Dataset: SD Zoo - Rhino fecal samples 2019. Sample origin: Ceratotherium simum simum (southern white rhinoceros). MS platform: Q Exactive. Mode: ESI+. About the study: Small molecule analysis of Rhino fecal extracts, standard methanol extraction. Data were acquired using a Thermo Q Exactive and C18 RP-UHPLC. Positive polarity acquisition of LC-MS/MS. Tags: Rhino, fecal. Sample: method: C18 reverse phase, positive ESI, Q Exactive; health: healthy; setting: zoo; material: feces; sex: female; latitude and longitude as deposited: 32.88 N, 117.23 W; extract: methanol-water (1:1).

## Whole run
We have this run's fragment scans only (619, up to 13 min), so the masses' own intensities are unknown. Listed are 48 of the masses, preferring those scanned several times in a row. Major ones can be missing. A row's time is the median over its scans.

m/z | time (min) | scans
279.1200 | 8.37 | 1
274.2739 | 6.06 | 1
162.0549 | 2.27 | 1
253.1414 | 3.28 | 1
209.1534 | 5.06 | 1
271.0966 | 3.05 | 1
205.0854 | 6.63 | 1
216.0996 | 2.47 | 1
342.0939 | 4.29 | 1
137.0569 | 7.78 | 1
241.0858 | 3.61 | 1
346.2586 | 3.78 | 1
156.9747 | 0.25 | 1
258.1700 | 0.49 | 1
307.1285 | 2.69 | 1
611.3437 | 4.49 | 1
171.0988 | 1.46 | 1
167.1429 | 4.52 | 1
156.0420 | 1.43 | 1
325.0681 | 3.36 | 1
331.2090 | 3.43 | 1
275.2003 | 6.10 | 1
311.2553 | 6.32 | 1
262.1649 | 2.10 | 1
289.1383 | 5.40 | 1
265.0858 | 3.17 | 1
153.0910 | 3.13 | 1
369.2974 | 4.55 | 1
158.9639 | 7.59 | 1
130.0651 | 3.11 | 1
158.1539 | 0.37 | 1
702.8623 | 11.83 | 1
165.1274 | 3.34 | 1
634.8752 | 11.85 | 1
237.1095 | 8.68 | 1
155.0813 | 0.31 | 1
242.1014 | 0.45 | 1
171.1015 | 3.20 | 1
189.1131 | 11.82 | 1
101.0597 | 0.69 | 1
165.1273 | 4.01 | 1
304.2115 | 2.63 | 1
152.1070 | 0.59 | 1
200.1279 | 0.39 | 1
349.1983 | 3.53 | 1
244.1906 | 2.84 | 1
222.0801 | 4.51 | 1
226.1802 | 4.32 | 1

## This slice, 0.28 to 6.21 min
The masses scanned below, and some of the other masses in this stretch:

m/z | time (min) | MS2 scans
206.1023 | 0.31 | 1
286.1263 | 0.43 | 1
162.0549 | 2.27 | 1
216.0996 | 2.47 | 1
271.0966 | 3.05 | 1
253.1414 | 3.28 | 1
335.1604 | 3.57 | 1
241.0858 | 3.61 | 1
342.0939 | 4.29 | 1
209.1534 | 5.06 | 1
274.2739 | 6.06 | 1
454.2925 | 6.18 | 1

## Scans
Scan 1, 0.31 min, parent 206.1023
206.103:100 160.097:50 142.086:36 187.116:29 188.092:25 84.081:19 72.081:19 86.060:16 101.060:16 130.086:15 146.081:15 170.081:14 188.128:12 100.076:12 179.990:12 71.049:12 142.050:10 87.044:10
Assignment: C8H16NO5+; most likely C8H15NO5 as [M+H]+. No structure assigned.
Ranked candidates for C8H15NO5 [M+H]+: CCC(NC(C(=O)O)C(C)O)C(=O)O 7%; O=C(O)CCCC(NCCO)C(=O)O (in silico) 5%; other 88%
Fragment ions: m/z 71.049 C4H7O+; m/z 72.081 C4H10N+; m/z 84.081 C5H10N+; m/z 86.060 C4H8NO+; m/z 87.044 C4H7O2+; m/z 100.076 C5H10NO+; m/z 101.060 C5H9O2+; m/z 130.086 C6H12NO2+ (loss of C2H4O3); m/z 142.050 C6H8NO3+; m/z 142.086 C7H12NO2+ (loss of CH2O2 + H2O); m/z 146.081 C6H12NO3+ (loss of C2H4O2); m/z 160.097 C7H14NO3+ (loss of CH2O2); m/z 170.081 C8H12NO3+ (loss of 2 H2O); m/z 188.092 C8H14NO4+ (loss of H2O); m/z 206.103 precursor

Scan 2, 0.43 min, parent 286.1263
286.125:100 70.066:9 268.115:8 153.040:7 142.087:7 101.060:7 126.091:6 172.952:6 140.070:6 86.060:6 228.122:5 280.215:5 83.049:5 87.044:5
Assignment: C11H21NNaO6+; most likely C11H21NO6 as [M+Na]+. No structure assigned. Likely class: Carboxylic acids and derivatives. Another ion of the same compound would help confirm this.
Fragment ions: m/z 70.066 C4H8N+; m/z 83.049 C5H7O+; m/z 86.060 C4H8NO+; m/z 87.044 C4H7O2+; m/z 101.060 C5H9O2+; m/z 126.091 C7H12NO+; m/z 140.070 C7H10NO2+; m/z 142.087 C7H12NO2+; m/z 268.115 C11H19NNaO5+ (loss of H2O); m/z 286.125 precursor

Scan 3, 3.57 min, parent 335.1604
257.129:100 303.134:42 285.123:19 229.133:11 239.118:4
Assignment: C17H23N2O5+; most likely C17H22N2O5 as [M+H]+. No structure assigned.
Fragment ions: m/z 229.133 C14H17N2O+; m/z 239.118 C15H15N2O+; m/z 257.129 C15H17N2O2+ (loss of C2H6O3); m/z 285.123 C16H17N2O3+; m/z 303.134 C16H19N2O4+ (loss of CH4O)

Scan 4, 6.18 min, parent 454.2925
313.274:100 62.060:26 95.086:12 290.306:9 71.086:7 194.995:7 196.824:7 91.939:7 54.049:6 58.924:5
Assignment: Level 3: LPE 16:0 | C21H44NO7P | [M+H]+.
Fragment ions: m/z 62.060 C2H8NO+; m/z 71.086 C5H11+; m/z 95.086 C7H11+; m/z 313.274 C19H37O3+

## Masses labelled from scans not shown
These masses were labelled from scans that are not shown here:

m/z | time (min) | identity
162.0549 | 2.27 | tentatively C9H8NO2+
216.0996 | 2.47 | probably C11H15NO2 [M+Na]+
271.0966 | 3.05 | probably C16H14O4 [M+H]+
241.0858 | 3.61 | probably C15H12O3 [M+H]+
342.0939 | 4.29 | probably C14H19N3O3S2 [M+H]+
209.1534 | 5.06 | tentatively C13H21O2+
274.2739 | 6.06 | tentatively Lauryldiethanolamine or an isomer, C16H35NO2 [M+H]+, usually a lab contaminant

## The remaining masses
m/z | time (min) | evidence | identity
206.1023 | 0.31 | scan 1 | probably C8H15NO5 [M+H]+
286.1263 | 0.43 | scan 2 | probably C11H21NO6 [M+Na]+
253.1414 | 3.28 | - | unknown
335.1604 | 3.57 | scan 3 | probably C17H22N2O5 [M+H]+
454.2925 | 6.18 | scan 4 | LPE 16:0, C21H44NO7P [M+H]+